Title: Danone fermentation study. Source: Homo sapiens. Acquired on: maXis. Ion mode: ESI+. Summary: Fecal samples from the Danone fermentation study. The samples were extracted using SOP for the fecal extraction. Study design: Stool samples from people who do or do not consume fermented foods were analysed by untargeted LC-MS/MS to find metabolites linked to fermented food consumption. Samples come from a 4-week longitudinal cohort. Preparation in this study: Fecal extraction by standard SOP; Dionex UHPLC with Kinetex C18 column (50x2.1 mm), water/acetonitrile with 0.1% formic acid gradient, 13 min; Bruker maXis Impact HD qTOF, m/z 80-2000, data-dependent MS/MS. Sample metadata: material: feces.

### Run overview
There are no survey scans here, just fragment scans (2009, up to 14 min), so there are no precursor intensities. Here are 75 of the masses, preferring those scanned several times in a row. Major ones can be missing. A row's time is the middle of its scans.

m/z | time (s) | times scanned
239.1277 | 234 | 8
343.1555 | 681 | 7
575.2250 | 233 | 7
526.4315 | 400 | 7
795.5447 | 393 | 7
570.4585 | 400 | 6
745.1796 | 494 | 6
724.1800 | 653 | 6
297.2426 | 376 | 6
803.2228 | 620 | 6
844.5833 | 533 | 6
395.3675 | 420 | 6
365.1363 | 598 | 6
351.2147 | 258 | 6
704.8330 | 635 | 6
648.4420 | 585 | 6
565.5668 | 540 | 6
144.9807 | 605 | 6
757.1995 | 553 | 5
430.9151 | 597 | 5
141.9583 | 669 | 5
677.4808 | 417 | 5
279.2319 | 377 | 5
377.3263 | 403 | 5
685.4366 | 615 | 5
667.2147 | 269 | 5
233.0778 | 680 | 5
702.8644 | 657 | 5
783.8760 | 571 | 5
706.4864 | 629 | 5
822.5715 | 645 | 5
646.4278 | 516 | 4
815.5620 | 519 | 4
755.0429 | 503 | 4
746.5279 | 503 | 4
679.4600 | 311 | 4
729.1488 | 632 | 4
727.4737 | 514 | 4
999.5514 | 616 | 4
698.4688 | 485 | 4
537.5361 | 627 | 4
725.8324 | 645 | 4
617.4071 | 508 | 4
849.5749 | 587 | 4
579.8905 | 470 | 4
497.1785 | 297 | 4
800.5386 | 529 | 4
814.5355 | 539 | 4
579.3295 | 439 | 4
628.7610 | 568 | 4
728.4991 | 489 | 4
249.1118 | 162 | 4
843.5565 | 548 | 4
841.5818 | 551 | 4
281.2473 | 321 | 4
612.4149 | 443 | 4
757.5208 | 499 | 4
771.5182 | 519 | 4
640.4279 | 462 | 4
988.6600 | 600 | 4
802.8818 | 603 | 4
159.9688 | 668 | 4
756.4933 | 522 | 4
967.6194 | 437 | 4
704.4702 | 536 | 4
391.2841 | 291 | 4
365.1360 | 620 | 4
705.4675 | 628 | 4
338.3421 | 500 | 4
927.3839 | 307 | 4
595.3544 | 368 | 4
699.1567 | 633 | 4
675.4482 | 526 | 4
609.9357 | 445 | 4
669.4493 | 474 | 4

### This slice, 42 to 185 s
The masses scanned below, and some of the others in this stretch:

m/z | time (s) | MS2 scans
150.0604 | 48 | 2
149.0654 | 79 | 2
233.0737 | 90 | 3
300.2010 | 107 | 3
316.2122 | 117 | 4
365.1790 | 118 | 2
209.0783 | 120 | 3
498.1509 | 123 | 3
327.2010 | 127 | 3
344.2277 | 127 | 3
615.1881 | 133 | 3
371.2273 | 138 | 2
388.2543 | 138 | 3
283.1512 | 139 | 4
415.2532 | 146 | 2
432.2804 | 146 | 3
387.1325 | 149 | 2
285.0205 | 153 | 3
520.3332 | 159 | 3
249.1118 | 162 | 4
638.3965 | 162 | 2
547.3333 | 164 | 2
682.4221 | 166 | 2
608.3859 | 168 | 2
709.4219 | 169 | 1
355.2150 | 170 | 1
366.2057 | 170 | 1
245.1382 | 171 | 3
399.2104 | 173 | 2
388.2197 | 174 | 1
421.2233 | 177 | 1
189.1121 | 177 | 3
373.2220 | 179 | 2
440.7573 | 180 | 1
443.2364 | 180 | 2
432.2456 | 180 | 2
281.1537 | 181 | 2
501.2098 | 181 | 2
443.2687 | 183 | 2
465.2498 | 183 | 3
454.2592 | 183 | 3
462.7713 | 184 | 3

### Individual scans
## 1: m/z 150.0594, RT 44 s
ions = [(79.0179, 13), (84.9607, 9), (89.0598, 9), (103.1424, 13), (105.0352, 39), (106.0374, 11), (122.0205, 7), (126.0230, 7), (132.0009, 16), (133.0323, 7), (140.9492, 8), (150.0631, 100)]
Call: Losses from the precursor: NH3 to 133.0323. Low-mass fragments fit 89.0598 C4H9O2+. Commonly read as 89.0598 (polyethylene glycol unit), though other structures fit. Formula: undetermined. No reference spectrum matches.

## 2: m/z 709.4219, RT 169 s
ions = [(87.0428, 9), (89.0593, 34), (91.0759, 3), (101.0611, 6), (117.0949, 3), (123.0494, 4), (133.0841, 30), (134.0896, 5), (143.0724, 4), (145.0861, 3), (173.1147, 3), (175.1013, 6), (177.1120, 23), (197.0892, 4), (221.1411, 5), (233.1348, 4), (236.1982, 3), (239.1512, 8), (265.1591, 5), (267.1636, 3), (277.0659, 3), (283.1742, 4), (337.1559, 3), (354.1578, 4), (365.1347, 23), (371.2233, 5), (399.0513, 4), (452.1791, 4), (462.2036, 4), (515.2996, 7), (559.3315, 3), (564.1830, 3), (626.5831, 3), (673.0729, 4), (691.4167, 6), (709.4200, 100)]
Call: Tentative composition C31H65O17+. A better scan would help confirm this.

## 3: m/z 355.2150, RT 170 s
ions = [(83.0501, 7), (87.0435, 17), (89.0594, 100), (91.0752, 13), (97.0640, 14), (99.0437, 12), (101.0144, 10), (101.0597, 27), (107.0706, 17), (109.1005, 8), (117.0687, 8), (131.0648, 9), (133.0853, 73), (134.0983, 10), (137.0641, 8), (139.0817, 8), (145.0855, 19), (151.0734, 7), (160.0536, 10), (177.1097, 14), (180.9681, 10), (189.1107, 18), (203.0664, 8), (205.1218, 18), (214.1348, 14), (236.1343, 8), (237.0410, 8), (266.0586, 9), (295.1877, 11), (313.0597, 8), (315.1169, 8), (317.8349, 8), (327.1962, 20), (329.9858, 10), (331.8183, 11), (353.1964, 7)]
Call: Low-mass fragments fit 109.1005 C8H13+, 107.0706 C4H11O3+, 101.0597 C5H9O2+, 91.0752 C4H11O2+, 89.0594 C4H9O2+, 87.0435 C4H7O2+. Commonly read as 89.0594 (polyethylene glycol unit), though other structures fit. Formula: undetermined. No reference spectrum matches.

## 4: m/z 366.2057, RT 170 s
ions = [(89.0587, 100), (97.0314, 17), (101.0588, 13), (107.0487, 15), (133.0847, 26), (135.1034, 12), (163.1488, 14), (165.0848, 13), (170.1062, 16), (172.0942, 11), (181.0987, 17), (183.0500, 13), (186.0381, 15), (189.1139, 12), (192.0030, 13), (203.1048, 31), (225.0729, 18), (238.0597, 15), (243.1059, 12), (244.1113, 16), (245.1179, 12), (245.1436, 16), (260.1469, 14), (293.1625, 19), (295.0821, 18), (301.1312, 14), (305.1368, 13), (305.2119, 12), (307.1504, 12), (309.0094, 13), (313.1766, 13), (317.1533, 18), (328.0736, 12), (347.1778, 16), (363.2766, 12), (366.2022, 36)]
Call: Low-mass fragments fit 163.1488 C12H19+, 89.0587 C4H9O2+. Commonly read as 89.0587 (polyethylene glycol unit), though other structures fit. Formula: undetermined. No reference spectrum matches.

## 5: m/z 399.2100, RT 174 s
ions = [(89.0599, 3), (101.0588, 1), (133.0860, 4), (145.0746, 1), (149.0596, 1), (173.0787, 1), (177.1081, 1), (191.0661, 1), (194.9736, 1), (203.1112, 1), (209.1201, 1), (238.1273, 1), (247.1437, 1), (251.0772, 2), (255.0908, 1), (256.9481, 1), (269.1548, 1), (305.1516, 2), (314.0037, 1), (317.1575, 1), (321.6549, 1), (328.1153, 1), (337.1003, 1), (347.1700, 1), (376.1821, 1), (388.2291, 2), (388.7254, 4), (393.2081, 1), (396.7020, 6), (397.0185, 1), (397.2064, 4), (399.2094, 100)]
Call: Low-mass fragments fit 133.0860 C6H13O3+, 89.0599 C4H9O2+. Commonly read as 133.0860 (polyethylene glycol unit), 89.0599 (polyethylene glycol unit), though other structures fit. Formula: undetermined. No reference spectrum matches.

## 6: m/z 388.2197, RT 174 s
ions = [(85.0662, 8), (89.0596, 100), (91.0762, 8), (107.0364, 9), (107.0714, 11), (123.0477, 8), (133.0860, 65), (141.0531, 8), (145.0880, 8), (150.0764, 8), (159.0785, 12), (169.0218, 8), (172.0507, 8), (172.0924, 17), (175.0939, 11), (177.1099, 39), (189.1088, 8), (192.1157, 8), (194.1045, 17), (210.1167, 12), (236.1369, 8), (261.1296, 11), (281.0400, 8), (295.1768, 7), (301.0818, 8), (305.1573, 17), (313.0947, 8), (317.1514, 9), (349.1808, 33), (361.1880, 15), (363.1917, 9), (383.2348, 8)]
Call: Low-mass fragments fit 133.0860 C6H13O3+, 89.0596 C4H9O2+. Commonly read as 133.0860 (polyethylene glycol unit), 89.0596 (polyethylene glycol unit), though other structures fit. Formula: undetermined. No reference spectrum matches.

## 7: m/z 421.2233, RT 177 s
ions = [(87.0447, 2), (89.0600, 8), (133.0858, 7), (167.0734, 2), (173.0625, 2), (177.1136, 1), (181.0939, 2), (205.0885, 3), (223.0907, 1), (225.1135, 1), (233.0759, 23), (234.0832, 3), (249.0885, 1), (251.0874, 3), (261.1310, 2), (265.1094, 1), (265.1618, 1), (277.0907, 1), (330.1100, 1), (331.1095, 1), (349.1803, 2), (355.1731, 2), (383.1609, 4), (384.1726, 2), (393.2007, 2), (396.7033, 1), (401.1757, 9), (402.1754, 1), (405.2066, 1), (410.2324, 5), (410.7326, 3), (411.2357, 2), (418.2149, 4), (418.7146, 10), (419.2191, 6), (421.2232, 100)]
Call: Low-mass fragments fit 133.0858 C6H13O3+, 89.0600 C4H9O2+, 87.0447 C4H7O2+. Commonly read as 133.0858 (polyethylene glycol unit), 89.0600 (polyethylene glycol unit), though other structures fit. Formula: undetermined. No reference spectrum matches.

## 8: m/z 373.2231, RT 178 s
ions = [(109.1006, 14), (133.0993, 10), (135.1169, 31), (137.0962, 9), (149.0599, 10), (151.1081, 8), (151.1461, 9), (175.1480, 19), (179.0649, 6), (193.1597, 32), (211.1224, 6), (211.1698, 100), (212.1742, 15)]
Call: Likely formula C19H32O7 ([M+H]+, ion C19H33O7+). A better scan would help confirm this. (p = 0.82).
Peaks:
  m/z 109.1006 C8H13+
  m/z 135.1169 C10H15+
  m/z 137.0962 C9H13O+
  m/z 149.0599 C9H9O2+
  m/z 175.1480 C13H19+
  m/z 211.1698 C13H23O2+

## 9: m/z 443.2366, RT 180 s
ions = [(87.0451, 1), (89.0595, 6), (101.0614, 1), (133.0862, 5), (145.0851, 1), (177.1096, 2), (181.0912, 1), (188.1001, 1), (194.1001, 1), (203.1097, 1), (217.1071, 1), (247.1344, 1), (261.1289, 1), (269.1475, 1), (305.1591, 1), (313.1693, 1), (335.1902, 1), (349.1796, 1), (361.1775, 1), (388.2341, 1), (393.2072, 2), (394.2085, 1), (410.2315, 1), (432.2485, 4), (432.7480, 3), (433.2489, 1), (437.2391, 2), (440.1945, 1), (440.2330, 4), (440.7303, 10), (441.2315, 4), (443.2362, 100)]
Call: Low-mass fragments fit 133.0862 C6H13O3+, 89.0595 C4H9O2+. Commonly read as 133.0862 (polyethylene glycol unit), 89.0595 (polyethylene glycol unit), though other structures fit. Formula: undetermined. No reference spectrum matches.

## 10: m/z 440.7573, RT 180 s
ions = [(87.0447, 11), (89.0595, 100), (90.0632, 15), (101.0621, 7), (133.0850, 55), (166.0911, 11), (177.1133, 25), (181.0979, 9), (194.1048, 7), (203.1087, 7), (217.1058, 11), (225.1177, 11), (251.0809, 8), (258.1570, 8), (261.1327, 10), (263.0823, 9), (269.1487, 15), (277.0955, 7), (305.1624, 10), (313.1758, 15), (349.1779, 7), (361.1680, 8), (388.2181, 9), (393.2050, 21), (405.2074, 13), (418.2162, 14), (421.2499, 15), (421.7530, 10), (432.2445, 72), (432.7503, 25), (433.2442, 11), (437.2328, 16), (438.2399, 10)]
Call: Low-mass fragments fit 89.0595 C4H9O2+, 87.0447 C4H7O2+. Commonly read as 89.0595 (polyethylene glycol unit), though other structures fit. Formula: undetermined. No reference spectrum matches.

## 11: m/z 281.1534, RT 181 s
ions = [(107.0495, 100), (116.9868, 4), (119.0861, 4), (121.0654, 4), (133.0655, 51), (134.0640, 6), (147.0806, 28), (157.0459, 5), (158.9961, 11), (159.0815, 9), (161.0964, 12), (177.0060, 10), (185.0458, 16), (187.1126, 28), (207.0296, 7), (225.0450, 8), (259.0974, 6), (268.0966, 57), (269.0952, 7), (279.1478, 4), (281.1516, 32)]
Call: Tentative composition C19H21O2+. (p = 0.70).
Peaks:
  m/z 107.0495 C7H7O+
  m/z 119.0861 C9H11+
  m/z 121.0654 C8H9O+
  m/z 133.0655 C9H9O+
  m/z 147.0806 C10H11O+
  m/z 161.0964 C11H13O+
  m/z 187.1126 C13H15O+
Chance of each structure:
  19% 4-[7-(4-hydroxyphenyl)hepta-1,6-dienyl]phenol, Oc1ccc(C=CCCCC=Cc2ccc(O)cc2)cc1 as [M+H]+
  11% 1,7-bis(4-hydroxyphenyl)-(6E)-6-hepten-3-ol, Oc1ccc(C=CCCC(O)CCc2ccc(O)cc2)cc1 as [M+H-H2O]+
  70% not listed

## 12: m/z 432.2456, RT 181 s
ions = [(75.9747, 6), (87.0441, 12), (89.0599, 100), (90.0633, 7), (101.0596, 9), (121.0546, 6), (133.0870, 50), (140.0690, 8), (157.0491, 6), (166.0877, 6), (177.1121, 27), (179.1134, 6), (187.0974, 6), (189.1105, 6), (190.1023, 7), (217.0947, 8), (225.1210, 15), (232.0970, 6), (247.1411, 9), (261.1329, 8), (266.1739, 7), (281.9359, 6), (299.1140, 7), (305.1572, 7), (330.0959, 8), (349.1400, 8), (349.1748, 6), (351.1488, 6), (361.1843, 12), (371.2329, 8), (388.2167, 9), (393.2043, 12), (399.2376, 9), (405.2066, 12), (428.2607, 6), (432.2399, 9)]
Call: Low-mass fragments fit 89.0599 C4H9O2+, 87.0441 C4H7O2+. Commonly read as 89.0599 (polyethylene glycol unit), though other structures fit. Formula: undetermined. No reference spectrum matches.

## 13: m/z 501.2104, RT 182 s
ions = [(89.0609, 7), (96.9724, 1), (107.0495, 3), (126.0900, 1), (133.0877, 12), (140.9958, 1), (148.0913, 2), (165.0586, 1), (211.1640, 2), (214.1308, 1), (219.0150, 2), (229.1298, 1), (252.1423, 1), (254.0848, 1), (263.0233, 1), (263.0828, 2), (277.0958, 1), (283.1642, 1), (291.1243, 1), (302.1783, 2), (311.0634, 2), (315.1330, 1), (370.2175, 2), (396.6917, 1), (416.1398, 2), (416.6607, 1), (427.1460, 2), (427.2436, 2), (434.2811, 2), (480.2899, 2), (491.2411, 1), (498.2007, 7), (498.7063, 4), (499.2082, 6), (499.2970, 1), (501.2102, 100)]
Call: Tentative composition C25H34NaO9+. A better scan would help confirm this.

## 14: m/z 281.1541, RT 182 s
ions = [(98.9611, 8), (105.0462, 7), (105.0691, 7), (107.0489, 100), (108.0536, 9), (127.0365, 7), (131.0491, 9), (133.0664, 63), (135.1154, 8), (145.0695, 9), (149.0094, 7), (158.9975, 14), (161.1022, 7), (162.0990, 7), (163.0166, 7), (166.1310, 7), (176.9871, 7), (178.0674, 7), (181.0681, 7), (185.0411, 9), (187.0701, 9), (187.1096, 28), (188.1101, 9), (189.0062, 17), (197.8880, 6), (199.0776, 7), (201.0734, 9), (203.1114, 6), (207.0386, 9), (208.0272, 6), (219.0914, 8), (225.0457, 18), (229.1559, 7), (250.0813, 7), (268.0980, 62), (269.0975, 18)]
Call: Ion formula C19H21O2+; adduct and structure open. Much of the strong signal is not assigned to this ion.

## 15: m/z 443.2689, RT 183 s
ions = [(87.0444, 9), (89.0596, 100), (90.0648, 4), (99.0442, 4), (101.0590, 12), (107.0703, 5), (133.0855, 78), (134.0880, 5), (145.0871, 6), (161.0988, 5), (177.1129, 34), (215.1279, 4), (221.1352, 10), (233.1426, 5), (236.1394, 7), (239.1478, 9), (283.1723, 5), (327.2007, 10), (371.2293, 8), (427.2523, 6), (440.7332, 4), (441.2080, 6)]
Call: Low-mass fragments fit 107.0703 C4H11O3+, 89.0596 C4H9O2+, 87.0444 C4H7O2+. Commonly read as 89.0596 (polyethylene glycol unit), though other structures fit. Formula: undetermined. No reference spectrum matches.

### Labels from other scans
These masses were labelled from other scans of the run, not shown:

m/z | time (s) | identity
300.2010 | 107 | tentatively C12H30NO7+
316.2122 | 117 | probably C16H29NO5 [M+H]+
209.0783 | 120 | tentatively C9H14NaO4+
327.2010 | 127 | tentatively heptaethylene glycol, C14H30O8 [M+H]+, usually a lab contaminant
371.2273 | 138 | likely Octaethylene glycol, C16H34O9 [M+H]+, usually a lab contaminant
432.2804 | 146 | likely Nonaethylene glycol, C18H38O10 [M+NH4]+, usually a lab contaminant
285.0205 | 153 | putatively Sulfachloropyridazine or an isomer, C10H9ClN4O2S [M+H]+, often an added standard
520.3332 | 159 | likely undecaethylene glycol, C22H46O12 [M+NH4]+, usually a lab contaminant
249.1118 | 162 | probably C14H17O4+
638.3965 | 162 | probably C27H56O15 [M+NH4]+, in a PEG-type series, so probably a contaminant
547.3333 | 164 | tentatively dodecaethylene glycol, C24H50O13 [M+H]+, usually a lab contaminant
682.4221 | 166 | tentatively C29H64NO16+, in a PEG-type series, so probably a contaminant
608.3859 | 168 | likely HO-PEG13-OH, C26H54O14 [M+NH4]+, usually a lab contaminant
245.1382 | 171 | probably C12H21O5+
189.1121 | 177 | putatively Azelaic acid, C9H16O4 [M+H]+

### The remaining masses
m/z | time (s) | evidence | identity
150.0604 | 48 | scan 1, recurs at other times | unassigned (perhaps background, or a peak's tail)
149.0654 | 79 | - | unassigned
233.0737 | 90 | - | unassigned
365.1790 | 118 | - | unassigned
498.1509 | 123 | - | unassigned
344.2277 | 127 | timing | probably [M+NH4]+ of the molecule that gives 327.2010 (tentatively heptaethylene glycol), usually a lab contaminant
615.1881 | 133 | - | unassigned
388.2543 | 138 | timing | probably [M+NH4]+ of the molecule that gives 371.2273 (likely Octaethylene glycol), usually a lab contaminant
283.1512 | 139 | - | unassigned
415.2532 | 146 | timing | probably [M+H]+ of the molecule that gives 432.2804 (likely Nonaethylene glycol), usually a lab contaminant
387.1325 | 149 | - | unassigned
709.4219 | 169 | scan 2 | tentatively C31H65O17+
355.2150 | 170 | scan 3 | unassigned
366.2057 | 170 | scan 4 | unassigned
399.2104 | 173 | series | probably a PEG-type polymer or detergent, in a series 44.026 Da apart in neutral mass
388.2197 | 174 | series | probably a PEG-type polymer or detergent, in a series 44.026 Da apart in neutral mass
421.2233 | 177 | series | probably a PEG-type polymer or detergent, in a series 44.026 Da apart in neutral mass
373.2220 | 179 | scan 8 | probably C19H32O7 [M+H]+
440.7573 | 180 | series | probably a PEG-type polymer or detergent, in a series 44.026 Da apart in neutral mass
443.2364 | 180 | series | probably a PEG-type polymer or detergent, in a series 44.026 Da apart in neutral mass
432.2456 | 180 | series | probably a PEG-type polymer or detergent, in a series 44.026 Da apart in neutral mass
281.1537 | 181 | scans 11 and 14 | tentatively C19H21O2+
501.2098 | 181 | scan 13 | tentatively C25H34NaO9+
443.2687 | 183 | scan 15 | unassigned
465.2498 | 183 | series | probably a PEG-type polymer or detergent, in a series 44.026 Da apart in neutral mass
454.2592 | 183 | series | probably a PEG-type polymer or detergent, in a series 44.026 Da apart in neutral mass
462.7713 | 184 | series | probably a PEG-type polymer or detergent, in a series 44.026 Da apart in neutral mass

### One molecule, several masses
- At 127 s, 2 masses probably come from one molecule, tentatively heptaethylene glycol (C14H30O8), usually a lab contaminant: 327.2010 [M+H]+ and 344.2277 [M+NH4]+.
- At 138 s, 2 masses probably come from one molecule, likely Octaethylene glycol (C16H34O9), usually a lab contaminant: 371.2273 [M+H]+ and 388.2543 [M+NH4]+.
- At 146 s, 2 masses probably come from one molecule, likely Nonaethylene glycol (C18H38O10), usually a lab contaminant: 432.2804 [M+NH4]+ and 415.2532 [M+H]+.